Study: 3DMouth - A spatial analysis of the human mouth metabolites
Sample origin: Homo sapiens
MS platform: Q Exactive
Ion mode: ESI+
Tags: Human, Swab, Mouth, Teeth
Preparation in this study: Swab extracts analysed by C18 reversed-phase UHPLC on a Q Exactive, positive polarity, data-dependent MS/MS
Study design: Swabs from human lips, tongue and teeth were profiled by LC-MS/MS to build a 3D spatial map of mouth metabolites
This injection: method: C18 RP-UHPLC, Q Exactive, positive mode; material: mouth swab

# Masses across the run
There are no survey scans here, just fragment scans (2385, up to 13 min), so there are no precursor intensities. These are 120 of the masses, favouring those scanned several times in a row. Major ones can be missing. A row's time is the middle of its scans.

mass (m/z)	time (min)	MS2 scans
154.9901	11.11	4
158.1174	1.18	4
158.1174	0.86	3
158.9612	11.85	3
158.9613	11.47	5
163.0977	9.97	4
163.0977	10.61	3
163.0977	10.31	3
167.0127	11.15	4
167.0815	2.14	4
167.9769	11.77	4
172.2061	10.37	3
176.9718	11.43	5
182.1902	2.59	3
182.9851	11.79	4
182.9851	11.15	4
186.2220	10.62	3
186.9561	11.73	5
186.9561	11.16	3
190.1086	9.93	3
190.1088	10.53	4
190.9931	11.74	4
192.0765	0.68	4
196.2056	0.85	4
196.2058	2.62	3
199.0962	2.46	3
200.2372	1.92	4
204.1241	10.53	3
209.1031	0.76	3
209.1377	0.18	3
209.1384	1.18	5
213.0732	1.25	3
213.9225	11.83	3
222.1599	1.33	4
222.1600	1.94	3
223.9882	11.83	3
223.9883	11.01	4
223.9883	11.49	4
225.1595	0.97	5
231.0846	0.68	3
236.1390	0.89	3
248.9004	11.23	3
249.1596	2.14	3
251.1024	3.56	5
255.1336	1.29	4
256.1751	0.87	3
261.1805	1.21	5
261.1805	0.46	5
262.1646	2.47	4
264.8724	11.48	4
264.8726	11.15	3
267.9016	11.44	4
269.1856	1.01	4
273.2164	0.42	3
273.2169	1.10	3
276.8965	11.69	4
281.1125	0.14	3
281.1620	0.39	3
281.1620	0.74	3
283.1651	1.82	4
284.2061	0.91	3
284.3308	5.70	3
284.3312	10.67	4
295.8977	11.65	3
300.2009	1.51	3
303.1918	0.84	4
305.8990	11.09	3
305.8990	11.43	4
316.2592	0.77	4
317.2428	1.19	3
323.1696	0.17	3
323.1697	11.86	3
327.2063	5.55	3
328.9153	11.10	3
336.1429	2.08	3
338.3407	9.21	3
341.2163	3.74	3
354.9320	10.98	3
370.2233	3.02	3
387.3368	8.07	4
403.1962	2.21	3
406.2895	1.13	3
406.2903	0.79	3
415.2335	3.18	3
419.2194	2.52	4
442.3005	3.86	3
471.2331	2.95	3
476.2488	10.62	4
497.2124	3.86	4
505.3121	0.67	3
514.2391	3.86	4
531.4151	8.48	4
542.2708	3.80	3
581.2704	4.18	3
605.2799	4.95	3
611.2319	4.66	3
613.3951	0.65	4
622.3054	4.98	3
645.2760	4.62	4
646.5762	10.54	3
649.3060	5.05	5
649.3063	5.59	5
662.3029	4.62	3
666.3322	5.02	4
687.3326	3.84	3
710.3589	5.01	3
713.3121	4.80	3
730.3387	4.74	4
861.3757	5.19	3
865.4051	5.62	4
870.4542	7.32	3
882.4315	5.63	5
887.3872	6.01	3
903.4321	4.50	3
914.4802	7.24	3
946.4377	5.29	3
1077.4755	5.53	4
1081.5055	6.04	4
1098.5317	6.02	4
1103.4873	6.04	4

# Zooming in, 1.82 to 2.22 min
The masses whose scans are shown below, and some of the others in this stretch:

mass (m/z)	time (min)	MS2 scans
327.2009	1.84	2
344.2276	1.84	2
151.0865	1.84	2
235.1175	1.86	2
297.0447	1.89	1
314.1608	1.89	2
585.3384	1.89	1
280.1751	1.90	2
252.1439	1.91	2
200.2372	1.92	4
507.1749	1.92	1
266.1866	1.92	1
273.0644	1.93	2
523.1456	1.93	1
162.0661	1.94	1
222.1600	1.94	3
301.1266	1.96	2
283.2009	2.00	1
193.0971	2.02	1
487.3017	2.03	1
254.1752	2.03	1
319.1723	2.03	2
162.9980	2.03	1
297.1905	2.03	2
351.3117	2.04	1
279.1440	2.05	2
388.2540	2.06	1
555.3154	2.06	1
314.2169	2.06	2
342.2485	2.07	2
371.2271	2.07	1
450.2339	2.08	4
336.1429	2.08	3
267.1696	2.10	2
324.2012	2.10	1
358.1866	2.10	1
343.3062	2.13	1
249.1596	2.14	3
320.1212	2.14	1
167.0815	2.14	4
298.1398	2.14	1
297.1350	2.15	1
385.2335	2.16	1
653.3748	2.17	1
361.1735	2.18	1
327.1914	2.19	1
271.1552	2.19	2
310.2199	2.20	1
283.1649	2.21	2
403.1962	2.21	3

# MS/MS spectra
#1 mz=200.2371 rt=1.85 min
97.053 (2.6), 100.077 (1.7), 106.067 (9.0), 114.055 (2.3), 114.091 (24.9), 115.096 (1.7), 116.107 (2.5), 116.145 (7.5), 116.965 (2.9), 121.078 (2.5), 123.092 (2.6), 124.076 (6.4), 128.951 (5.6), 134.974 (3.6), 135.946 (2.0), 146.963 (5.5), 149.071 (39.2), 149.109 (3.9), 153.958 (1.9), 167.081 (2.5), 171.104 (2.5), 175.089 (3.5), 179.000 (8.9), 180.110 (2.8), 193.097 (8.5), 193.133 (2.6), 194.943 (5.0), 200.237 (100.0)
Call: Tentative composition C13H30N+.

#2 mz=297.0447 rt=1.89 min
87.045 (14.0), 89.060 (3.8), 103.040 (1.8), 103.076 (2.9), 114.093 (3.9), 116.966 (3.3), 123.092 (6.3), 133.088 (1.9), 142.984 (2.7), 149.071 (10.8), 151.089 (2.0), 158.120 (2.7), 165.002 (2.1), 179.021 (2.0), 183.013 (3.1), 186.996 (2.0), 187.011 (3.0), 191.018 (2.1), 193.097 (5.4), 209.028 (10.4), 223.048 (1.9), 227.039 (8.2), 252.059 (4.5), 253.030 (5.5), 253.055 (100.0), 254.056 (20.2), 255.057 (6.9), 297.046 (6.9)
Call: Ranked ion formulas (unconfirmed): C12H14N2O3PS+ 0.10. Neutral losses: CO2 to 253.055. By mass alone: 87.045 C4H7O2+.

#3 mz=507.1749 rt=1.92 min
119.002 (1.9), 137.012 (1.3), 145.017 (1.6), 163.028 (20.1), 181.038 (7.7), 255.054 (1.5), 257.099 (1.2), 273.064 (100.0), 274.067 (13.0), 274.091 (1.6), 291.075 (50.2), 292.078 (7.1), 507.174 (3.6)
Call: Ranked ion formulas (unconfirmed): C25H28N2NaO8+ 0.11.

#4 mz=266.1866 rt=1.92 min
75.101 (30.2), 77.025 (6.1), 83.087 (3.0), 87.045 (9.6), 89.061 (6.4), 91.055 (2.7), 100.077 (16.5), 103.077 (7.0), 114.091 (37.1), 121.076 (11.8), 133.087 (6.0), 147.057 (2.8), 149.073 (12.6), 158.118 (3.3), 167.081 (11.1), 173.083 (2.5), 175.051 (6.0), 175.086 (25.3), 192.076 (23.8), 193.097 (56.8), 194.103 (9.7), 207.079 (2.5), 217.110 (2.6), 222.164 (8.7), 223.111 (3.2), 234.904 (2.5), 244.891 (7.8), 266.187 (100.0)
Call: Composition C14H24N3O2+; not identified further. This scan alone may not settle the call. Confidence 0.97.
Peak formulas, by exact mass:
266.187 = C14H24N3O2+ (precursor)
193.097 = C10H13N2O2+
167.081 = C8H11N2O2+
158.118 = C8H16NO2+
149.073 = C8H9N2O+
121.076 = C7H9N2+
114.091 = C6H12NO+
103.077 = C5H11O2+
100.077 = C5H10NO+
91.055 = C7H7+
87.045 = C4H7O2+
83.087 = C6H11+

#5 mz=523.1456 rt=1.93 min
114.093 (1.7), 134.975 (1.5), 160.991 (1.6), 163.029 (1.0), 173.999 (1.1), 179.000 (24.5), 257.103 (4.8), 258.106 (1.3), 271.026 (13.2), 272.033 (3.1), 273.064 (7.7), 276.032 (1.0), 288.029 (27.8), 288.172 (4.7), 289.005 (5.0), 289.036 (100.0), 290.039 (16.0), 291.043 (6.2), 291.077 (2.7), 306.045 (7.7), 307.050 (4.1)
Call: Ranked ion formulas (unconfirmed): C16H31N2O15S+ 0.11.

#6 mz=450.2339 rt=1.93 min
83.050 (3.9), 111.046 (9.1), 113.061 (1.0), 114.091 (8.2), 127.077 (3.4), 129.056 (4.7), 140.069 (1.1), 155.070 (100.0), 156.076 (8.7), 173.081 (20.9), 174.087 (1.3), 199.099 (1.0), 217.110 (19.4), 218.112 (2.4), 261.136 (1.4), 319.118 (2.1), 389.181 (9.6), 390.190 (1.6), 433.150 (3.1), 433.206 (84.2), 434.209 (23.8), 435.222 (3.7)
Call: [M+NH4]+ of C20H32O10, probably 1,4,7,14,17,20-hexaoxacyclohexacosane-8,13,21,26-tetrone, O=C1CCCCC(=O)OCCOCCOC(=O)CCCCC(=O)OCCOCCO1. Confidence 0.74.
Possible structures for C20H32O10 [M+NH4]+ (probability):
1,4,7,14,17,20-hexaoxacyclohexacosane-8,13,21,26-tetrone, O=C1CCCCC(=O)OCCOCCOC(=O)CCCCC(=O)OCCOCCO1 (0.74)
other (0.26)
Peak formulas, by exact mass:
433.206 = C20H33O10+
389.181 = C18H29O9+
173.081 = C8H13O4+
129.056 = C6H9O3+
111.046 = C6H7O2+

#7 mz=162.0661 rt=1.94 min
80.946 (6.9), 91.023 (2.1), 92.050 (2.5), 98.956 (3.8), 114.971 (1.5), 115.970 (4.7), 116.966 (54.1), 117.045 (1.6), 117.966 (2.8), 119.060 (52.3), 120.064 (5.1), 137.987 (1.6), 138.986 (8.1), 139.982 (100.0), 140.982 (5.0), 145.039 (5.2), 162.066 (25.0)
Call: Likely formula C8H7N3O ([M+H]+, ion C8H8N3O+). Much of the strong signal is not assigned to this ion.

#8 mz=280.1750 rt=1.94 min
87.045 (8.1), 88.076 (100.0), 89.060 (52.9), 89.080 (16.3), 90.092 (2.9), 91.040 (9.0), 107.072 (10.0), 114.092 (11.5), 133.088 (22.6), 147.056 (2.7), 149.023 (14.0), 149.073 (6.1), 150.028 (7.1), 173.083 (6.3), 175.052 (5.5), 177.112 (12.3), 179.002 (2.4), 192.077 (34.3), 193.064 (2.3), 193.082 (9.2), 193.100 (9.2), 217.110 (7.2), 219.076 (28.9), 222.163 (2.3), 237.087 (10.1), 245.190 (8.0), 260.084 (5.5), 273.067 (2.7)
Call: Tentative composition C12H26NO6+. This scan alone may not settle the call. Confidence 0.73.
Peak formulas, by exact mass:
217.110 = C10H17O5+
177.112 = C8H17O4+
133.088 = C6H13O3+
107.072 = C4H11O3+
91.040 = C3H7O3+
89.060 = C4H9O2+
87.045 = C4H7O2+

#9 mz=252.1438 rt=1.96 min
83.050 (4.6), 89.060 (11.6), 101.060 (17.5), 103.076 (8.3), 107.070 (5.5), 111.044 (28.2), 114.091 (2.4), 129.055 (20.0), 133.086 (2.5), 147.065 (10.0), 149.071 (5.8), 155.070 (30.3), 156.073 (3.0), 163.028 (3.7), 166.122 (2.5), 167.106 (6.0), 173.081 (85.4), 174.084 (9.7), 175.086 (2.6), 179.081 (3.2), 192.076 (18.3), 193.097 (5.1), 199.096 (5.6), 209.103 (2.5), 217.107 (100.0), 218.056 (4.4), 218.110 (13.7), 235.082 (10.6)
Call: Tentatively 6-[2-(2-hydroxyethoxy)ethoxy]-6-oxohexanoic acid, O=C(O)CCCCC(=O)OCCOCCO or a related isomer (C10H18O6, [M+NH4]+). Confidence 0.52.
Possible structures for C10H18O6 [M+NH4]+ (probability):
6-[2-(2-hydroxyethoxy)ethoxy]-6-oxohexanoic acid, O=C(O)CCCCC(=O)OCCOCCO (0.41)
bis(2-hydroxyethyl) hexanedioate, O=C(CCCCC(=O)OCCO)OCCO (0.22)
bis(2-hydroxyethyl) 3-methylpentanedioate, CC(CC(=O)OCCO)CC(=O)OCCO (0.04)
other (0.33)
Peak formulas, by exact mass:
217.107 = C10H17O5+
199.096 = C10H15O4+
173.081 = C8H13O4+
147.065 = C6H11O4+
129.055 = C6H9O3+
111.044 = C6H7O2+
107.070 = C4H11O3+
103.076 = C5H11O2+
101.060 = C5H9O2+
89.060 = C4H9O2+
83.050 = C5H7O+

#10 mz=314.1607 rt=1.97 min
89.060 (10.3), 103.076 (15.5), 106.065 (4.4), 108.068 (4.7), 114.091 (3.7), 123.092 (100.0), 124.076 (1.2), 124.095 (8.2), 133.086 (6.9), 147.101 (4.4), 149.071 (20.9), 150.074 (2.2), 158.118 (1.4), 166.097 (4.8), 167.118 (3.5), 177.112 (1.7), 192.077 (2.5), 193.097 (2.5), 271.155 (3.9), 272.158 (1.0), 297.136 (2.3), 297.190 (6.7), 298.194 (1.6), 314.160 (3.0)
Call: Tentative composition C16H20N5O2+. Confidence 0.75.
Peak formulas, by exact mass:
314.160 = C16H20N5O2+ (precursor)
166.097 = C8H12N3O+
149.071 = C8H9N2O+
123.092 = C7H11N2+
106.065 = C7H8N+
103.076 = C5H11O2+

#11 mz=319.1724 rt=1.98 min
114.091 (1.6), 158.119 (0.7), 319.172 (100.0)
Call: Composition C13H28NaO7+; not identified further. Another ion of the same compound would help confirm this.

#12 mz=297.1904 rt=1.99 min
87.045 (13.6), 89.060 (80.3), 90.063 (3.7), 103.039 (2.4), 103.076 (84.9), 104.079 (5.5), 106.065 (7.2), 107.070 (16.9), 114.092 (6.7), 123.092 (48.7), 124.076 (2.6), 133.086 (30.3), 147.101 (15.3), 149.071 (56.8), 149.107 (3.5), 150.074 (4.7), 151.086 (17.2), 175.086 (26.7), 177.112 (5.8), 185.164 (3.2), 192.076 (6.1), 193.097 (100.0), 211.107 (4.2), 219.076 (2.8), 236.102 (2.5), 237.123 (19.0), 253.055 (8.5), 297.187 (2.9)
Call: Composition C13H29O7+; not identified further. Much of the strong signal is not assigned to this ion.

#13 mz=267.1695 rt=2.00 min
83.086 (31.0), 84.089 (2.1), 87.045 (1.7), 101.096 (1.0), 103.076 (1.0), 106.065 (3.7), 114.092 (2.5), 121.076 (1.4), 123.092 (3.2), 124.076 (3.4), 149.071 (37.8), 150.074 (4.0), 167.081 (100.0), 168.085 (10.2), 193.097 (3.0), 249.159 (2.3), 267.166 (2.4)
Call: Tentative composition C14H23N2O3+. Confidence 0.86.
Peak formulas, by exact mass:
167.081 = C8H11N2O2+
149.071 = C8H9N2O+
83.086 = C6H11+

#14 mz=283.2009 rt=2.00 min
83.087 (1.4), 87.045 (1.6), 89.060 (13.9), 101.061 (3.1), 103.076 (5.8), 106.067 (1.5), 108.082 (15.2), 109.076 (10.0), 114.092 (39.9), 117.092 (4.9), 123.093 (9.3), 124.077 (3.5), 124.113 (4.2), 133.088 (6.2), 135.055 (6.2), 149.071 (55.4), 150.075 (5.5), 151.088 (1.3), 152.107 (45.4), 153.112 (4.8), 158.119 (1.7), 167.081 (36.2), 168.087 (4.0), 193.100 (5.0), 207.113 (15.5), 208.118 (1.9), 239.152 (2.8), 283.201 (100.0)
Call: Ranked ion formulas (unconfirmed): C15H27N2O3+ 0.51. If right, neutral C15H26N2O3, [M+H]+. Under C15H27N2O3+: fragment formulas: 167.081 C8H11N2O2+, 152.107 C9H14NO+, 149.071 C8H9N2O+, 135.055 C7H7N2O+, 124.113 C8H14N+, 124.077 C7H10NO+, 123.093 C7H11N2+, 117.092 C6H13O2+, 114.092 C6H12NO+, 109.076 C6H9N2+, 108.082 C7H10N+, 103.076 C5H11O2+, 101.061 C5H9O2+.

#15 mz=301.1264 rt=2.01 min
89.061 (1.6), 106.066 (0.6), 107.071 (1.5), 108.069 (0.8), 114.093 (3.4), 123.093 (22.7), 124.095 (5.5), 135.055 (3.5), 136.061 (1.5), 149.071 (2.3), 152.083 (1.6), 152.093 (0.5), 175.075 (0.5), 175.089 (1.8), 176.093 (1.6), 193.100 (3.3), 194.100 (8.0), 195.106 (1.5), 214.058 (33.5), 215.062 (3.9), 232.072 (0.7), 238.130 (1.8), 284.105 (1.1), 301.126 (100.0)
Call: Likely formula C13H18N4O3 ([M+Na]+, ion C13H18N4NaO3+). Another ion of the same compound would help confirm this. Confidence 0.82.
Peak formulas, by exact mass:
301.126 = C13H18N4NaO3+ (precursor)
214.058 = C9H9N3NaO2+
193.100 = C10H13N2O2+
175.089 = C10H11N2O+
152.083 = C7H10N3O+
149.071 = C8H9N2O+
135.055 = C7H7N2O+
123.093 = C7H11N2+
114.093 = C6H12NO+
107.071 = C4H11O3+

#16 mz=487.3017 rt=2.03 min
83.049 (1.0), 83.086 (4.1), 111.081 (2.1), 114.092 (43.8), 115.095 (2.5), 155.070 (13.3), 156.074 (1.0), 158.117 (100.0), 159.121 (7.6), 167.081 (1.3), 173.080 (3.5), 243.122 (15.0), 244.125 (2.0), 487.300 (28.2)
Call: Ranked ion formulas (unconfirmed): C24H43N2O8+ 0.32.

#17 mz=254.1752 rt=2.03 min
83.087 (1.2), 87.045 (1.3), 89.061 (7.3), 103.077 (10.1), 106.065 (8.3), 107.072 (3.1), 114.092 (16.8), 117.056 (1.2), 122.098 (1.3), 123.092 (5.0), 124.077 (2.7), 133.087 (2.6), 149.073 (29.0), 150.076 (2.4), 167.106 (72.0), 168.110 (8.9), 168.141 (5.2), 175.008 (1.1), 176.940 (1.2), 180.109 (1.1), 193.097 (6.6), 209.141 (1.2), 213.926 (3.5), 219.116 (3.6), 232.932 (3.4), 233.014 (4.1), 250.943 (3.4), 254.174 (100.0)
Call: Likely formula C14H23NO3 ([M+H]+, ion C14H24NO3+). Confidence 0.79.
Peak formulas, by exact mass:
254.174 = C14H24NO3+ (precursor)
168.141 = C10H18NO+
167.106 = C10H15O2+
114.092 = C6H12NO+
106.065 = C7H8N+
103.077 = C5H11O2+

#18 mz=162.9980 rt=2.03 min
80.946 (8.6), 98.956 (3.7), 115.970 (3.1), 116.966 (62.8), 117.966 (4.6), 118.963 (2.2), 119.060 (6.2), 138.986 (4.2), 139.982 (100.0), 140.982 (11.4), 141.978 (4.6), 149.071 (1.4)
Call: Reads as inorganic or metal-containing ion. Confidence 0.80.

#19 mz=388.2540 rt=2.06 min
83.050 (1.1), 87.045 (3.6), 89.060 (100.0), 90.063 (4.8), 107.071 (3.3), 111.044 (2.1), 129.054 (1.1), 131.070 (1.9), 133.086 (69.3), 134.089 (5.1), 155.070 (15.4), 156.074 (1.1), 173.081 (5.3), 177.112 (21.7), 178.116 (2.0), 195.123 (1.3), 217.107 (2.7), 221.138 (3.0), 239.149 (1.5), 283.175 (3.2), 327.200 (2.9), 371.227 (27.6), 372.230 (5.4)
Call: [M+NH4]+ of C16H34O9, probably Octaethylene glycol, OCCOCCOCCOCCOCCOCCOCCOCCO. Confidence 0.89. Class: Organooxygen compounds.
Possible structures for C16H34O9 [M+NH4]+ (probability):
Octaethylene glycol, OCCOCCOCCOCCOCCOCCOCCOCCO (0.89)
other (0.11)
Peak formulas, by exact mass:
371.227 = C16H35O9+
177.112 = C8H17O4+
173.081 = C8H13O4+
133.086 = C6H13O3+
89.060 = C4H9O2+

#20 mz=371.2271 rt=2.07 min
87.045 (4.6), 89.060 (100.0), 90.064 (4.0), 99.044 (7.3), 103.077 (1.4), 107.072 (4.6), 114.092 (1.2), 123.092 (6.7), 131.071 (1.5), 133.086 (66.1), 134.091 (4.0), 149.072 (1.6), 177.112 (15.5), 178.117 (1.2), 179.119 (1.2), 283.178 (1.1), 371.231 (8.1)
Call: Comes out with scan 19, and the two masses fit one molecule, C16H34O9, as [M+NH4]+ there and [M+H]+ here. C16H34O9, seen as [M+H]+; assigned to Octaethylene glycol, OCCOCCOCCOCCOCCOCCOCCOCCO. Confidence 0.91. Class: Organooxygen compounds.
Possible structures for C16H34O9 [M+H]+ (probability):
Octaethylene glycol, OCCOCCOCCOCCOCCOCCOCCOCCO (0.91)
other (0.09)
Peak formulas, by exact mass:
371.231 = C16H35O9+ (precursor)
177.112 = C8H17O4+
133.086 = C6H13O3+
107.072 = C4H11O3+
99.044 = C5H7O2+
89.060 = C4H9O2+
87.045 = C4H7O2+

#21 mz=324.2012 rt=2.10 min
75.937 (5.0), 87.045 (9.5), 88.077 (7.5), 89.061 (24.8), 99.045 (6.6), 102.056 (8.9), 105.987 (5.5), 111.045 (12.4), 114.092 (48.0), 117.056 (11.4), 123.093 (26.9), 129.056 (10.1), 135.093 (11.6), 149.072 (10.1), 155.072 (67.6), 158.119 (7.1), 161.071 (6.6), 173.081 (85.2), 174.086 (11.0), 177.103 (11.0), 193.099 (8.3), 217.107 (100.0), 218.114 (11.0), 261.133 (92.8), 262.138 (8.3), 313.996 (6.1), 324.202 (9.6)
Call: Composition C14H30NO7+; not identified further. Confidence 0.97.
Peak formulas, by exact mass:
324.202 = C14H30NO7+ (precursor)
261.133 = C12H21O6+
173.081 = C8H13O4+
158.119 = C8H16NO2+
129.056 = C6H9O3+
117.056 = C5H9O3+
111.045 = C6H7O2+
99.045 = C5H7O2+
89.061 = C4H9O2+
87.045 = C4H7O2+

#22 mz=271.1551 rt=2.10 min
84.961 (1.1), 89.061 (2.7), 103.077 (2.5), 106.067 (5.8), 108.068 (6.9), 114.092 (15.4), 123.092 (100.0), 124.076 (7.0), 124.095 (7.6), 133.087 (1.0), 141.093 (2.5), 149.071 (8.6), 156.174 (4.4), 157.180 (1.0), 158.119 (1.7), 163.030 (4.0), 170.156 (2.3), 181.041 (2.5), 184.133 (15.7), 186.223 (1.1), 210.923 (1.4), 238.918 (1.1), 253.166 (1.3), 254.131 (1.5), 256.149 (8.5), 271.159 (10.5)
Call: Tentative composition C15H19N4O+. Confidence 0.54.
Possible structures for C15H18N4O [M+H]+ (probability):
1,3-bis(5-amino-2-methylphenyl)urea, Cc1ccc(N)cc1NC(=O)Nc1cc(N)ccc1C (0.23)
1,3-bis(3-amino-4-methylphenyl)urea, Cc1ccc(NC(=O)Nc2ccc(C)c(N)c2)cc1N (0.07)
other (0.70)
Peak formulas, by exact mass:
271.159 = C15H19N4O+ (precursor)
149.071 = C8H9N2O+
124.076 = C7H10NO+
123.092 = C7H11N2+
114.092 = C6H12NO+
106.067 = C7H8N+

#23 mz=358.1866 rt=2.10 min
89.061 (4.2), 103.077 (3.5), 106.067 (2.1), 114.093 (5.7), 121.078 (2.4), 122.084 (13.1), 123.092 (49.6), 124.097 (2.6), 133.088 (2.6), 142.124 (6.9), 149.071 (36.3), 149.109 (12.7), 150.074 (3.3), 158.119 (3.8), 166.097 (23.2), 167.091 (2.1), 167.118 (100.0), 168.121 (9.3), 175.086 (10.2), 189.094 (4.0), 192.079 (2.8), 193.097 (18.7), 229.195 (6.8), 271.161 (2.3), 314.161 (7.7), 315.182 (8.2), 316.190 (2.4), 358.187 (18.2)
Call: Likely formula C18H23N5O3 ([M+H]+, ion C18H24N5O3+). Confidence 0.86.
Peak formulas, by exact mass:
358.187 = C18H24N5O3+ (precursor)
315.182 = C17H23N4O2+
314.161 = C16H20N5O2+
193.097 = C10H13N2O2+
175.086 = C10H11N2O+
167.118 = C9H15N2O+
166.097 = C8H12N3O+
149.109 = C9H13N2+
149.071 = C8H9N2O+
142.124 = C8H16NO+
123.092 = C7H11N2+
114.093 = C6H12NO+

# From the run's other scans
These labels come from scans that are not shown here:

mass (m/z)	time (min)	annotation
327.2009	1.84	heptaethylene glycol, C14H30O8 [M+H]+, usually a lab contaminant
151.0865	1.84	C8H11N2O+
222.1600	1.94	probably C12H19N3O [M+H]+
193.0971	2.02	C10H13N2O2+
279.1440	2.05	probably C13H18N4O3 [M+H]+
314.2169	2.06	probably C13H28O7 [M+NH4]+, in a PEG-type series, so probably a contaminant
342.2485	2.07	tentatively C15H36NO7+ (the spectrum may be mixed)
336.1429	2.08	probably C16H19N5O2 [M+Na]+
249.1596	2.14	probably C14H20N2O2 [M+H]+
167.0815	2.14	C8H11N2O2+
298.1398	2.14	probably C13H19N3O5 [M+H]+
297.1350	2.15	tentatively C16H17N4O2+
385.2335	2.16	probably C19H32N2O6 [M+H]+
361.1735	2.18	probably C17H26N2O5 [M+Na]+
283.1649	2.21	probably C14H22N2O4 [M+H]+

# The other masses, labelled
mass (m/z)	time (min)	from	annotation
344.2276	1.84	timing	probably [M+NH4]+ of the molecule that gives 327.2009 (heptaethylene glycol), usually a lab contaminant
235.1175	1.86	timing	probably [M+H]+ of the molecule that gives 252.1439 (C10H18O6), usually a lab contaminant
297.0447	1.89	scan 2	unknown
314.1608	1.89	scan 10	tentatively C16H20N5O2+
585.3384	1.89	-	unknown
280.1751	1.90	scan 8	tentatively C12H26NO6+
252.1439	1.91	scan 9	tentatively 6-[2-(2-hydroxyethoxy)ethoxy]-6-oxohexanoic acid or an isomer, C10H18O6 [M+NH4]+, usually a lab contaminant
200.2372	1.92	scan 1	tentatively C13H30N+
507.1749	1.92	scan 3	unknown
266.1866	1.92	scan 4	probably C14H24N3O2+
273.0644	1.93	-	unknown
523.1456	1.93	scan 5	unknown
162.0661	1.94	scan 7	probably C8H7N3O [M+H]+ (the spectrum may be mixed)
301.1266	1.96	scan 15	probably C13H18N4O3 [M+Na]+
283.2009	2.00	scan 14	unknown
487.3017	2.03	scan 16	unknown
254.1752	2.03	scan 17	probably C14H23NO3 [M+H]+
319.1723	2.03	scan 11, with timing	probably [M+Na]+ of the molecule that gives 314.2169 (C13H28O7), in a PEG-type series, so probably a contaminant
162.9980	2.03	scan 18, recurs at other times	probably an inorganic or metal-containing ion (perhaps background, or a peak's tail)
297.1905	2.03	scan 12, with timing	probably [M+H]+ of the molecule that gives 314.2169 (C13H28O7), in a PEG-type series, so probably a contaminant
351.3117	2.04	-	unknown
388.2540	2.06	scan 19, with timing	probably [M+NH4]+ of the molecule that gives 371.2271 (Octaethylene glycol), usually a lab contaminant
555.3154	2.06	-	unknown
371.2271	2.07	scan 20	Octaethylene glycol, C16H34O9 [M+H]+, usually a lab contaminant
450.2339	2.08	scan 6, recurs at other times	likely 1,4,7,14,17,20-hexaoxacyclohexacosane-8,13,21,26-tetrone, C20H32O10 [M+NH4]+, usually a lab contaminant (perhaps background, or a peak's tail)
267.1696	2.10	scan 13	tentatively C14H23N2O3+
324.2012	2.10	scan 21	C14H30NO7+
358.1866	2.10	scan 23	probably C18H23N5O3 [M+H]+
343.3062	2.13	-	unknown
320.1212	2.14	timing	probably [M+Na]+ of the molecule that gives 298.1398 (C13H19N3O5)
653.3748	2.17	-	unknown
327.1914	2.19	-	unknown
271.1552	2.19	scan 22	tentatively C15H19N4O+
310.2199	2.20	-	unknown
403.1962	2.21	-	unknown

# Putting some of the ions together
- At 1.84 min, 2 masses probably come from one molecule, heptaethylene glycol (C14H30O8), usually a lab contaminant: 327.2009 [M+H]+ and 344.2276 [M+NH4]+.
- At 1.91 min, 2 masses probably come from one molecule, tentatively 6-[2-(2-hydroxyethoxy)ethoxy]-6-oxohexanoic acid or an isomer (C10H18O6), usually a lab contaminant: 252.1439 [M+NH4]+ and 235.1175 [M+H]+.
- At 2.06 min, 3 masses probably come from one molecule, C13H28O7, in a PEG-type series, so probably a contaminant: 314.2169 [M+NH4]+, 297.1905 [M+H]+ and 319.1723 [M+Na]+.
- At 2.07 min, 2 masses probably come from one molecule, Octaethylene glycol (C16H34O9), usually a lab contaminant: 371.2271 [M+H]+ and 388.2540 [M+NH4]+.
- At 2.14 min, 2 masses probably come from one molecule, C13H19N3O5: 298.1398 [M+H]+ and 320.1212 [M+Na]+.